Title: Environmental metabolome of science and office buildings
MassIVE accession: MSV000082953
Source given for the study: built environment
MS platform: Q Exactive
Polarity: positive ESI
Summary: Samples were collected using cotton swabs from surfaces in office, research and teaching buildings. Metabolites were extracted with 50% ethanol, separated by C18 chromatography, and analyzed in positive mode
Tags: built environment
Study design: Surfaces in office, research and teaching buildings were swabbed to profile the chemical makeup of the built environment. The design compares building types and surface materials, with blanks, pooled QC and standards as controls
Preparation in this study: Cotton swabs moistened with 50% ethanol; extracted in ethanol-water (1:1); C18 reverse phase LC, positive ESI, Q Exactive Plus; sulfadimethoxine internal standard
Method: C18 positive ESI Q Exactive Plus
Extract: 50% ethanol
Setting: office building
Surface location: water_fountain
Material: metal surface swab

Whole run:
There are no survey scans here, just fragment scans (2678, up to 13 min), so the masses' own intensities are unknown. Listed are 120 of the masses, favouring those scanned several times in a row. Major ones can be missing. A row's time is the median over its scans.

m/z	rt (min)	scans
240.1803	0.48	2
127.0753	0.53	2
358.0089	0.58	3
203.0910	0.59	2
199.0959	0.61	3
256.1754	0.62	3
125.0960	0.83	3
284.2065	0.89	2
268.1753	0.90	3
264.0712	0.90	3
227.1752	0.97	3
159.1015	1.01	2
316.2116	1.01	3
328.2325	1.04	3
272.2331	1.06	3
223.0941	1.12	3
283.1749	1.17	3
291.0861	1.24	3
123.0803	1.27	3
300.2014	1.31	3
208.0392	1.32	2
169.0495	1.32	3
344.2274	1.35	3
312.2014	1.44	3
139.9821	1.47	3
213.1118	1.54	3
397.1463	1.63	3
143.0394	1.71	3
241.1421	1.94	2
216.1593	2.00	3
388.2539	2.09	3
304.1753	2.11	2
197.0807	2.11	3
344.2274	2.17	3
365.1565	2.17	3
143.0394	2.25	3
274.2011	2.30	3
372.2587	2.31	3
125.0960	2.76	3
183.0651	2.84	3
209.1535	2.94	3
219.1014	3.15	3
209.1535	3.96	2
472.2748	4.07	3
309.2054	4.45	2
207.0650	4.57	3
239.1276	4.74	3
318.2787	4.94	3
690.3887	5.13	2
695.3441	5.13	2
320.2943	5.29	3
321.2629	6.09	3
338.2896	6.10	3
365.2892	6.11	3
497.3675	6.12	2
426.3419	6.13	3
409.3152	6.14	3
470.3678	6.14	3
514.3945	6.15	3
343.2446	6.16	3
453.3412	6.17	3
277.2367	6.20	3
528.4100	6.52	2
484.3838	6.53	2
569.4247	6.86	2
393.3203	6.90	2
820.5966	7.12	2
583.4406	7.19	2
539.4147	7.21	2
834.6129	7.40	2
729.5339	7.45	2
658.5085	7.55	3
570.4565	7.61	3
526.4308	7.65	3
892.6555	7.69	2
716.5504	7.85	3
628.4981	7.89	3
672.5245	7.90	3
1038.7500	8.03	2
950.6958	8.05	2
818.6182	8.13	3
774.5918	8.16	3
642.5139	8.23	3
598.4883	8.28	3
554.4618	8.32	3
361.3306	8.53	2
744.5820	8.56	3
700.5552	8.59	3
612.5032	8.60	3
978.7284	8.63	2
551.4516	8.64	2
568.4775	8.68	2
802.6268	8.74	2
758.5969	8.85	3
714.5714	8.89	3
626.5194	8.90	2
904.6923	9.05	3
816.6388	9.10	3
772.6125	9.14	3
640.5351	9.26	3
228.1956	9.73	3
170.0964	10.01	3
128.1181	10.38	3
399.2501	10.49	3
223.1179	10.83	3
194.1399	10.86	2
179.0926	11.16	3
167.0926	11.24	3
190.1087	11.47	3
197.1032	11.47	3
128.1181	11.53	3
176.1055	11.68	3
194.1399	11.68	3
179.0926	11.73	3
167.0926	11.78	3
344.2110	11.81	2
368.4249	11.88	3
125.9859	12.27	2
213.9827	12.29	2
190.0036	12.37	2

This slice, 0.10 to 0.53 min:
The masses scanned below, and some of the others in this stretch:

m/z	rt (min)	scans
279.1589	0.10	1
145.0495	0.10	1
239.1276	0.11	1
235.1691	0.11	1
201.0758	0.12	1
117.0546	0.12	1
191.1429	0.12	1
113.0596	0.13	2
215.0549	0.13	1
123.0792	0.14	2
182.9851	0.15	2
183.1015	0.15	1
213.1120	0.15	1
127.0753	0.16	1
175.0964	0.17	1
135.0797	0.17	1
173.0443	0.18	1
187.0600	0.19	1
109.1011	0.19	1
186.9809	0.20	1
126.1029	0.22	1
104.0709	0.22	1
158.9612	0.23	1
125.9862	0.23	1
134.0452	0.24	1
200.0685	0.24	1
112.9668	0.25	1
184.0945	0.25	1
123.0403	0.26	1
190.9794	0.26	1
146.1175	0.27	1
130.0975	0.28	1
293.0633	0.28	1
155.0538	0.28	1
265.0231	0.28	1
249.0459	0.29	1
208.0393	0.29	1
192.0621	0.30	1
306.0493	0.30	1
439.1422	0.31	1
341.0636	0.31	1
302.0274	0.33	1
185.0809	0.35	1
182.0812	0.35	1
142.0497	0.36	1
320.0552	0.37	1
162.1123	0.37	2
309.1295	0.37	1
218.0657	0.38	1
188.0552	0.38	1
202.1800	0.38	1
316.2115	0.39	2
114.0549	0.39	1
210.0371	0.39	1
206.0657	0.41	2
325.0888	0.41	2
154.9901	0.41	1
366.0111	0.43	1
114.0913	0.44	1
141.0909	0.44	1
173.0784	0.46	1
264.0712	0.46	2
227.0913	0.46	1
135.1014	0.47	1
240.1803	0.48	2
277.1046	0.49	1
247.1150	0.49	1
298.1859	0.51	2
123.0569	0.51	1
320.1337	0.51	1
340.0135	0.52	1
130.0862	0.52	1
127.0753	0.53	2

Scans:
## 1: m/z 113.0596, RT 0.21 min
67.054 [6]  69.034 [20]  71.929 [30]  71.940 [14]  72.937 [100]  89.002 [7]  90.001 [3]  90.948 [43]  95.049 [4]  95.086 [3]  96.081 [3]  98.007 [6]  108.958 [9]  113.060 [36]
Ion formula C6H9O2+; adduct and structure open. This scan alone may not settle the call. Some main peaks are unassigned, so the spectrum may be mixed.

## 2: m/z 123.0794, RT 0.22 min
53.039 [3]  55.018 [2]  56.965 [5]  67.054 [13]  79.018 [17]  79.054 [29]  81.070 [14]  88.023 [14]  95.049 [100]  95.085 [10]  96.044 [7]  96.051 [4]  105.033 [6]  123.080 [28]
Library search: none. No formula scored well. Losses from the precursor: CO to 95.085, C2H4 to 95.049, C2H2O to 81.070. By mass alone: 95.085 C7H11+, 95.049 C6H7O+, 81.070 C6H9+, 79.054 C6H7+, 79.018 C5H3O+, 67.054 C5H7+.

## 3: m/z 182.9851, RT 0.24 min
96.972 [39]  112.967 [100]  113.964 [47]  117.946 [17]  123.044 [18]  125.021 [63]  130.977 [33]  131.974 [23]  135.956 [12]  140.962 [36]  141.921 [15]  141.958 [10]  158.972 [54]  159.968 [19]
Likely inorganic or metal-containing ion.

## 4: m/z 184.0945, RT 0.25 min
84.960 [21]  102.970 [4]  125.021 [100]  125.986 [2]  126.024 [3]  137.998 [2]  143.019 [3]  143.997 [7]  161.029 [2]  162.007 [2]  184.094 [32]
Ion formula C7H15NNaO3+; adduct and structure open. Likely class: Organonitrogen compounds. Another ion of the same compound would help confirm this.
Assigned peaks:
- 125.021 C4H6NaO3+
- 184.094 C7H15NNaO3+ precursor

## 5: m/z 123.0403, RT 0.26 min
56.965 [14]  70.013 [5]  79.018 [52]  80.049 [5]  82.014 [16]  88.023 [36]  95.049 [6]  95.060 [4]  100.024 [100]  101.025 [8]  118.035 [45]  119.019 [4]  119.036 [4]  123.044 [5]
Reads as magnesium adduct ion (MgC4H7N2O+). This scan alone may not settle the call.

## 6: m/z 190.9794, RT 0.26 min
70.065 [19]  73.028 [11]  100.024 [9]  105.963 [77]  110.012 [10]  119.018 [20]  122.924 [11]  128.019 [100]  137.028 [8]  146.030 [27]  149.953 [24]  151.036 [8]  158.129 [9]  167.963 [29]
Likely inorganic or metal-containing ion. This scan alone may not settle the call.

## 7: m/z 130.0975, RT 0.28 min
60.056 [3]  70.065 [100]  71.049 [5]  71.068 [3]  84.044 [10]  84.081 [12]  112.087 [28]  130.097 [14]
Likely formula C5H11N3O ([M+H]+, ion C5H12N3O+).
Assigned peaks:
- 70.065 C4H8N+
- 71.049 C4H7O+
- 84.044 C4H6NO+
- 112.087 C5H10N3+
- 130.097 C5H12N3O+ precursor
Candidates for C5H11N3O [M+H]+, with the chance of each:
- 4-guanidinobutanal, N=C(N)NCCCC=O 30%
- 2-hydroxypyrrolidine-1-carboximidamide, N=C(N)N1CCCC1O 15%
- not listed 55%

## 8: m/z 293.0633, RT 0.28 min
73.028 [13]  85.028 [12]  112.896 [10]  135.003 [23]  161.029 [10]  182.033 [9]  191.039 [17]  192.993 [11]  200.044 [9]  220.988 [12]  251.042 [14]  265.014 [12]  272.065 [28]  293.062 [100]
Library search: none. No formula scored well. By mass alone: 85.028 C4H5O2+, 73.028 C3H5O2+.

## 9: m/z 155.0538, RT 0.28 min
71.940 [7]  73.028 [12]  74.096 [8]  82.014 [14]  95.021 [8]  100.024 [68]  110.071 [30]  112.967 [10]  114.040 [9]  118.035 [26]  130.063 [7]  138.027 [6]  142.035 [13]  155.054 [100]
Likely formula C3H8N4O2 ([M+Na]+, ion C3H8N4NaO2+).
Assigned peaks:
- 95.021 C2H4N2NaO+
- 138.027 C3H5N3NaO2+
- 155.054 C3H8N4NaO2+ precursor
Candidates for C3H8N4O2 [M+Na]+, with the chance of each:
- methylenediurea, NC(=O)NCNC(N)=O 42%
- not listed 58%

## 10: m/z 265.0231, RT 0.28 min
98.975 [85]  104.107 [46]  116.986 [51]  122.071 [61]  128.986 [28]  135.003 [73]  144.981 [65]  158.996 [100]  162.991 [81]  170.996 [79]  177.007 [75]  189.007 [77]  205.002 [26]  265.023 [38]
Reads as calcium adduct ion (CaC7H13O8+).

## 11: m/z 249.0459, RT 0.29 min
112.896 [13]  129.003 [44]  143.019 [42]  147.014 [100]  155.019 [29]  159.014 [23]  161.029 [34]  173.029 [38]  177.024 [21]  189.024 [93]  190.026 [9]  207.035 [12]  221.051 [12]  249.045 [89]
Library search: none. No formula scored well. Losses from the precursor: CO to 221.051, C2H2O to 207.035, C2H4O2 to 189.024.

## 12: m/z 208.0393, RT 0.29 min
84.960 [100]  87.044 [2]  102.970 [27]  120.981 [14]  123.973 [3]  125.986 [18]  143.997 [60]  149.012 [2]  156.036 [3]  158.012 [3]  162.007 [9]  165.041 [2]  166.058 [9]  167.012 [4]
Reads as calcium adduct ion (CaC7H10N3O2+).

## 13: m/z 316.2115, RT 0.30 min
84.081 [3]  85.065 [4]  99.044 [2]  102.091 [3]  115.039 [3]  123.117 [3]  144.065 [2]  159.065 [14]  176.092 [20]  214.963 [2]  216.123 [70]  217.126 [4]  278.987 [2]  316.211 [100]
Tentatively COC(=O)CCC(=O)OCCN1C(C)(C)CC(O)CC1(C)C (C16H29NO5, [M+H]+).
Assigned peaks:
- 84.081 C5H10N+
- 85.065 C5H9O+
- 102.091 C5H12NO+
- 115.039 C5H7O3+
- 123.117 C9H15+
- 159.065 C7H11O4+
- 176.092 C7H14NO4+
- 216.123 C10H18NO4+
- 316.211 C16H30NO5+ precursor
Candidates for C16H29NO5 [M+H]+, with the chance of each:
- COC(=O)CCC(=O)OCCN1C(C)(C)CC(O)CC1(C)C 65%
- C=C(CC(=O)OC)OOCCN1C(C)(C)CC(O)CC1(C)C 6%
- COC(=O)CCC(=O)OCCN1C(C)(C)CCC(O)C1(C)C 3%
- not listed 26%

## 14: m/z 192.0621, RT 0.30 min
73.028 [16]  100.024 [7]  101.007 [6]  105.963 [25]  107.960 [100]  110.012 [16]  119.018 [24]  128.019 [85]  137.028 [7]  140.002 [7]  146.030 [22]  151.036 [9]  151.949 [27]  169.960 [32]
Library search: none. No formula scored well. By mass alone: 73.028 C3H5O2+.

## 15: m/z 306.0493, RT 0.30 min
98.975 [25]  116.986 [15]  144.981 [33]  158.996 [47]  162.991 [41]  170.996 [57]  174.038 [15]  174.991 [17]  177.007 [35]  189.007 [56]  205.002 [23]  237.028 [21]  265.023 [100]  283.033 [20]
Likely metal adduct ion.

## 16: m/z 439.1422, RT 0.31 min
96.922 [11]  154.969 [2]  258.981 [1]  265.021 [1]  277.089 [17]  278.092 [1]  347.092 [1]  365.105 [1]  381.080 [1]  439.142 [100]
Likely formula C15H28O13 ([M+Na]+, ion C15H28NaO13+). This scan alone may not settle the call.
Assigned peaks:
- 277.089 C9H18NaO8+
- 365.105 C12H22NaO11+
- 439.142 C15H28NaO13+ precursor

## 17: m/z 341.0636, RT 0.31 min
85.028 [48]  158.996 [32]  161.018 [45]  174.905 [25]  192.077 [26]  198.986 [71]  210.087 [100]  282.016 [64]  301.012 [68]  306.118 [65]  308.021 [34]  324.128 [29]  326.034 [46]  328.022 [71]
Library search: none. No formula scored well. By mass alone: 85.028 C4H5O2+.

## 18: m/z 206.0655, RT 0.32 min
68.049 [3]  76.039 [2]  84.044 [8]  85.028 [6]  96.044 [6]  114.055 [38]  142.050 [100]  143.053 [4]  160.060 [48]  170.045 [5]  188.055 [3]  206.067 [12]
Tentatively 2-(carboxymethylamino)pentanedioic acid, O=C(O)CCC(NCC(=O)O)C(=O)O (C7H11NO6, [M+H]+).
Assigned peaks:
- 84.044 C4H6NO+
- 85.028 C4H5O2+
- 96.044 C5H6NO+
- 114.055 C5H8NO2+
- 142.050 C6H8NO3+
- 160.060 C6H10NO4+
- 170.045 C7H8NO4+
- 206.067 C7H12NO6+ precursor
Candidates for C7H11NO6 [M+H]+, with the chance of each:
- 2-(carboxymethylamino)pentanedioic acid, O=C(O)CCC(NCC(=O)O)C(=O)O 55%
- not listed 45%

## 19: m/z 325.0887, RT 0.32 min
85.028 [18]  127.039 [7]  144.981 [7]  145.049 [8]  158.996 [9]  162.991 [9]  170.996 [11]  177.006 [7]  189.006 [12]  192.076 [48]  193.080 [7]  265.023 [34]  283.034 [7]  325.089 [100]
Tentative composition C13H18NaO8+. This scan alone may not settle the call.

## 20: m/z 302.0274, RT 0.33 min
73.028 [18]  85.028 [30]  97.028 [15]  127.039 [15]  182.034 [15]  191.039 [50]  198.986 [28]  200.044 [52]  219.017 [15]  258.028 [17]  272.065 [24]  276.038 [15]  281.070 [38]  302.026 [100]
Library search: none. No formula scored well. By mass alone: 127.039 C6H7O3+, 97.028 C5H5O2+, 85.028 C4H5O2+, 73.028 C3H5O2+.

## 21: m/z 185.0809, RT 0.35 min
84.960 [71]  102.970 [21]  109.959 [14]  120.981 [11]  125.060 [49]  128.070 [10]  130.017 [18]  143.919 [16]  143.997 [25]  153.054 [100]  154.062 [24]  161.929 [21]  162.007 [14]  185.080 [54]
Likely formula C9H12O4 ([M+H]+, ion C9H13O4+).

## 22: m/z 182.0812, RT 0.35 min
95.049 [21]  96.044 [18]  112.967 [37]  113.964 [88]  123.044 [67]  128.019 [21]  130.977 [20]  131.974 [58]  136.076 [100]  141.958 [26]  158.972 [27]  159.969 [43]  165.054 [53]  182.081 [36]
Likely Tyrosine, NC(Cc1ccc(O)cc1)C(=O)O (C9H11NO3, [M+H]+). Some main peaks are unassigned, so the spectrum may be mixed.

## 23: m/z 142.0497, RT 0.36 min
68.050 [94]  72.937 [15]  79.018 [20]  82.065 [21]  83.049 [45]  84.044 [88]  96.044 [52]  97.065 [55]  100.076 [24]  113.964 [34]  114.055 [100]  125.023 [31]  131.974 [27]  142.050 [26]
Ion formula C6H8NO3+; adduct and structure open. May be an in-source fragment.
Assigned peaks:
- 68.050 C4H6N+
- 79.018 C5H3O+
- 83.049 C5H7O+
- 84.044 C4H6NO+
- 96.044 C5H6NO+
- 114.055 C5H8NO2+
- 125.023 C6H5O3+
- 142.050 C6H8NO3+ precursor

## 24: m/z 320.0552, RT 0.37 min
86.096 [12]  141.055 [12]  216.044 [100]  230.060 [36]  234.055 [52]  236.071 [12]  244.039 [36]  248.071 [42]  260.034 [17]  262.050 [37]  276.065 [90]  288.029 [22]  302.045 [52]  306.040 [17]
Best formula C18H9NO5 as [M+H]+; not identified further.
Assigned peaks:
- 234.055 C15H8NO2+
- 236.071 C15H10NO2+
- 248.071 C16H10NO2+
- 276.065 C17H10NO3+

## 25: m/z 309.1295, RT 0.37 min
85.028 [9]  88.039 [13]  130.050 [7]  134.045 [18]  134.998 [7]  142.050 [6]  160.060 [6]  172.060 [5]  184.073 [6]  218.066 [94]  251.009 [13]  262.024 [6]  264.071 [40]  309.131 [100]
Tentatively NC(=O)CCC(NCC(=O)C(O)C(O)C(O)CO)C(=O)O or a related isomer (C11H20N2O8, [M+H]+). This scan alone may not settle the call.
Assigned peaks:
- 85.028 C4H5O2+
- 88.039 C3H6NO2+
- 130.050 C5H8NO3+
- 134.045 C4H8NO4+
- 142.050 C6H8NO3+
- 160.060 C6H10NO4+
- 172.060 C7H10NO4+
- 218.066 C8H12NO6+
- 264.071 C9H14NO8+
- 309.131 C11H21N2O8+ precursor
Candidates for C11H20N2O8 [M+H]+, with the chance of each:
- NC(=O)CCC(NCC(=O)C(O)C(O)C(O)CO)C(=O)O 36%
- not listed 64%

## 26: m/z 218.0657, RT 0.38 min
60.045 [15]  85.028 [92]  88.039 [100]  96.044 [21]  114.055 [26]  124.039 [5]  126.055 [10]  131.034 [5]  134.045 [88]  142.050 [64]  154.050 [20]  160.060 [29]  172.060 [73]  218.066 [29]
Ion formula C8H12NO6+; adduct and structure open.
Assigned peaks:
- 60.045 C2H6NO+
- 85.028 C4H5O2+
- 88.039 C3H6NO2+
- 96.044 C5H6NO+
- 114.055 C5H8NO2+
- 124.039 C6H6NO2+
- 126.055 C6H8NO2+
- 131.034 C5H7O4+
- 134.045 C4H8NO4+
- 142.050 C6H8NO3+
- 154.050 C7H8NO3+
- 160.060 C6H10NO4+
- 172.060 C7H10NO4+
- 218.066 C8H12NO6+ precursor

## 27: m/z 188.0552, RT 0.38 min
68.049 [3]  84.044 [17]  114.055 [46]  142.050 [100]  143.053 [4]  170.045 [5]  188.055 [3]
Elutes with scan 18, and together they fit one molecule, C7H11NO6, as [M+H]+ there and [M+H-H2O]+ here. The ion is then C7H10NO5+.
Assigned peaks:
- 84.044 C4H6NO+
- 114.055 C5H8NO2+
- 142.050 C6H8NO3+
- 170.045 C7H8NO4+
- 188.055 C7H10NO5+ precursor
Candidates for C7H9NO5 [M+H]+, with the chance of each:
- Macpca, O=C(O)CC(=O)NC1(C(=O)O)CC1 22%
- not listed 78%

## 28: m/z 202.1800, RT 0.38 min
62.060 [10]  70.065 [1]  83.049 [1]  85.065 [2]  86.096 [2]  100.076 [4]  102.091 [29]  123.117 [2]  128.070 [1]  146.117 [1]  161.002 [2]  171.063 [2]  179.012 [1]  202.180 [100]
Likely formula C11H23NO2 ([M+H]+, ion C11H24NO2+).
Assigned peaks:
- 62.060 C2H8NO+
- 85.065 C5H9O+
- 86.096 C5H12N+
- 100.076 C5H10NO+
- 102.091 C5H12NO+
- 123.117 C9H15+
- 146.117 C7H16NO2+
- 202.180 C11H24NO2+ precursor
Candidates for C11H23NO2 [M+H]+, with the chance of each:
- 4-Hydroxy-1-(2-hydroxyethyl)-2,2,6,6-tetramethylpiperidine, CC1(C)CC(O)CC(C)(C)N1CCO 18%
- 1-(2-hydroxyethyl)-2,2,5,5-tetramethylpiperidin-4-ol, CC1(C)CN(CCO)C(C)(C)CC1O 3%
- not listed 79%

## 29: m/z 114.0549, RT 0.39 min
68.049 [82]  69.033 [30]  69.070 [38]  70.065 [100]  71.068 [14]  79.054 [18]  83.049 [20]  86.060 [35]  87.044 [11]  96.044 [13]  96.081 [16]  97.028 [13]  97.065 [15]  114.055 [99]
Ion formula C5H8NO2+; adduct and structure open.
Assigned peaks:
- 68.049 C4H6N+
- 69.033 C4H5O+
- 70.065 C4H8N+
- 86.060 C4H8NO+
- 87.044 C4H7O2+
- 96.044 C5H6NO+
- 97.028 C5H5O2+
- 114.055 C5H8NO2+ precursor

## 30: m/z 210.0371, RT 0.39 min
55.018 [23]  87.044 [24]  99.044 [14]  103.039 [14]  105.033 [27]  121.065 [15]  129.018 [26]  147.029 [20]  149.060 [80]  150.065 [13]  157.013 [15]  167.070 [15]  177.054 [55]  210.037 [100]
Ion formula C7H9NNaO5+; adduct and structure open. Another ion of the same compound would help confirm this.

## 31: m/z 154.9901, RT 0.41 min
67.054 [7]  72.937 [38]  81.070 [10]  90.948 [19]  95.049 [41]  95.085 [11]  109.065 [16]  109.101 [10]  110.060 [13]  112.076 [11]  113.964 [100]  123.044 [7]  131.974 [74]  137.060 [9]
Reads as iron adduct ion (FeC4H7N2O+).

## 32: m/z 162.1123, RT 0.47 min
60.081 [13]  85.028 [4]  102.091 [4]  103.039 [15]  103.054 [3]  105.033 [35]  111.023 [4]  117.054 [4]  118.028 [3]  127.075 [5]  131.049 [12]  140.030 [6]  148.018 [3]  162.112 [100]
Ion formula C7H16NO3+; adduct and structure open.

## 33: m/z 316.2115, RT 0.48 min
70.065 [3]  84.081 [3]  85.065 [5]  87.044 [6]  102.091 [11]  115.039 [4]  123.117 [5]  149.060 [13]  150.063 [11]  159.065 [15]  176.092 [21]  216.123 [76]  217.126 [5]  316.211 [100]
Tentatively COC(=O)CCC(=O)OCCN1C(C)(C)CC(O)CC1(C)C (C16H29NO5, [M+H]+).
Assigned peaks:
- 84.081 C5H10N+
- 85.065 C5H9O+
- 87.044 C4H7O2+
- 102.091 C5H12NO+
- 115.039 C5H7O3+
- 123.117 C9H15+
- 149.060 C9H9O2+
- 159.065 C7H11O4+
- 176.092 C7H14NO4+
- 216.123 C10H18NO4+
- 316.211 C16H30NO5+ precursor
Candidates for C16H29NO5 [M+H]+, with the chance of each:
- COC(=O)CCC(=O)OCCN1C(C)(C)CC(O)CC1(C)C 63%
- C=C(CC(=O)OC)OOCCN1C(C)(C)CC(O)CC1(C)C 6%
- COC(=O)CCC(=O)OCCN1C(C)(C)CCC(O)C1(C)C 3%
- not listed 28%

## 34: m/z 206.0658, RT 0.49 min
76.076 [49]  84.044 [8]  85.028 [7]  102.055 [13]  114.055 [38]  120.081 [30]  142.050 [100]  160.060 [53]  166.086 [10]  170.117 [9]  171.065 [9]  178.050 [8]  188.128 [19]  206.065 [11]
Tentatively 2-(carboxymethylamino)pentanedioic acid, O=C(O)CCC(NCC(=O)O)C(=O)O (C7H11NO6, [M+H]+).
Assigned peaks:
- 76.076 C3H10NO+
- 84.044 C4H6NO+
- 85.028 C4H5O2+
- 102.055 C4H8NO2+
- 114.055 C5H8NO2+
- 142.050 C6H8NO3+
- 160.060 C6H10NO4+
- 206.065 C7H12NO6+ precursor
Candidates for C7H11NO6 [M+H]+, with the chance of each:
- 2-(carboxymethylamino)pentanedioic acid, O=C(O)CCC(NCC(=O)O)C(=O)O 51%
- not listed 49%

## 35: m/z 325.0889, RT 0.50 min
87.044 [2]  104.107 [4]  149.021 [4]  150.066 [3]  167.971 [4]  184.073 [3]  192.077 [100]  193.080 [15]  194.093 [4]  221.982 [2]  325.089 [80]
Ion formula C13H18NaO8+; adduct and structure open. Another ion of the same compound would help confirm this.

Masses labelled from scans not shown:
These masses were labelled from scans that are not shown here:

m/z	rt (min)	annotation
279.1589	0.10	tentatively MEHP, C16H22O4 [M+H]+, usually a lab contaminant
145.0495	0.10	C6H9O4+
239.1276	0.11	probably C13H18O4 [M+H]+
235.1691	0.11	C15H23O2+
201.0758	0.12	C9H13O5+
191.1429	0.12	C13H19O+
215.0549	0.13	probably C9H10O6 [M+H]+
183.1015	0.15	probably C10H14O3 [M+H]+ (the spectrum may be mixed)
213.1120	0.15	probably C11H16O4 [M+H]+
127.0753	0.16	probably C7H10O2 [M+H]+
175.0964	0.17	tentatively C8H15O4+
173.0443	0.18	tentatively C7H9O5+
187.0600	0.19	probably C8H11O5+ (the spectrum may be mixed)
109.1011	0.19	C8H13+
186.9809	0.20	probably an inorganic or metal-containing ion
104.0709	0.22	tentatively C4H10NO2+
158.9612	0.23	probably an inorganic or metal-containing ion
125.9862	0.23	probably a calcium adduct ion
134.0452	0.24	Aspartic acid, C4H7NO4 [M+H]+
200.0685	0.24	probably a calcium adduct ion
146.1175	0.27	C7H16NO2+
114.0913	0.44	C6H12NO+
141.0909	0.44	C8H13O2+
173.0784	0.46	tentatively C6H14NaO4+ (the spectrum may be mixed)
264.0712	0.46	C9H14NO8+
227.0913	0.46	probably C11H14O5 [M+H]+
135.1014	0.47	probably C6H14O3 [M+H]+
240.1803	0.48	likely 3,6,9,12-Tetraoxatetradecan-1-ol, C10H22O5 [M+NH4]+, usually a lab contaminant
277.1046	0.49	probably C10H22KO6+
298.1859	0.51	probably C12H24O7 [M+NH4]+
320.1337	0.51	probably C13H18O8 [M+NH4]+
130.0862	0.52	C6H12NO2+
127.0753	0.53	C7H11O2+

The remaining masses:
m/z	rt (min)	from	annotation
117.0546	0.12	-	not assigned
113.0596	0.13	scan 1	probably C6H9O2+ (the spectrum may be mixed)
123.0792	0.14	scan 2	not assigned
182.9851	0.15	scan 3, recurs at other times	probably an inorganic or metal-containing ion (perhaps background, or a peak's tail)
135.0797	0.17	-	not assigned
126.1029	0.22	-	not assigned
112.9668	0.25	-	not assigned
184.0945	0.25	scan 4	probably C7H15NNaO3+
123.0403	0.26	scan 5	probably a magnesium adduct ion
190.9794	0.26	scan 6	probably an inorganic or metal-containing ion
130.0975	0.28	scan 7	probably C5H11N3O [M+H]+
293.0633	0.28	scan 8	not assigned
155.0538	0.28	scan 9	probably C3H8N4O2 [M+Na]+
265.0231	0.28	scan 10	probably a calcium adduct ion
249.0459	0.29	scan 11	not assigned
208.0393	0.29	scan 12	probably a calcium adduct ion
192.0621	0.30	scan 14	not assigned
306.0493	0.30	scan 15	probably a metal adduct ion
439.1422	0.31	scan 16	probably C15H28O13 [M+Na]+
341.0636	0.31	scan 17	not assigned
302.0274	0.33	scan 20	not assigned
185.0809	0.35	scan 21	probably C9H12O4 [M+H]+
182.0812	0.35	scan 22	likely Tyrosine, C9H11NO3 [M+H]+ (the spectrum may be mixed)
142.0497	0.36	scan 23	C6H8NO3+
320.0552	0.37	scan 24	probably C18H9NO5 [M+H]+
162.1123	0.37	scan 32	probably C7H16NO3+
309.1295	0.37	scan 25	tentatively NC(=O)CCC(NCC(=O)C(O)C(O)C(O)CO)C(=O)O or an isomer, C11H20N2O8 [M+H]+
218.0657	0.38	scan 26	C8H12NO6+
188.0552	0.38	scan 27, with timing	probably [M+H-H2O]+ of the molecule that gives 206.0657 (tentatively 2-(carboxymethylamino)pentanedioic acid)
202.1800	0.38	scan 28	probably C11H23NO2 [M+H]+
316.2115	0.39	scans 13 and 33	tentatively COC(=O)CCC(=O)OCCN1C(C)(C)CC(O)CC1(C)C, C16H29NO5 [M+H]+, usually a lab contaminant
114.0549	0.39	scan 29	C5H8NO2+
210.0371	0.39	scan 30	probably C7H9NNaO5+
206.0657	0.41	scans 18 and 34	tentatively 2-(carboxymethylamino)pentanedioic acid, C7H11NO6 [M+H]+
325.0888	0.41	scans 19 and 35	tentatively C13H18NaO8+
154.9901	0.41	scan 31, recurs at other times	probably an iron adduct ion (perhaps background, or a peak's tail)
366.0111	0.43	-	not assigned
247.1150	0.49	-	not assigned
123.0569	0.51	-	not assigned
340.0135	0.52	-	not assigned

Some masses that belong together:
- At 0.41 min, 2 masses probably come from one molecule, tentatively 2-(carboxymethylamino)pentanedioic acid (C7H11NO6): 206.0657 [M+H]+ and 188.0552 [M+H-H2O]+.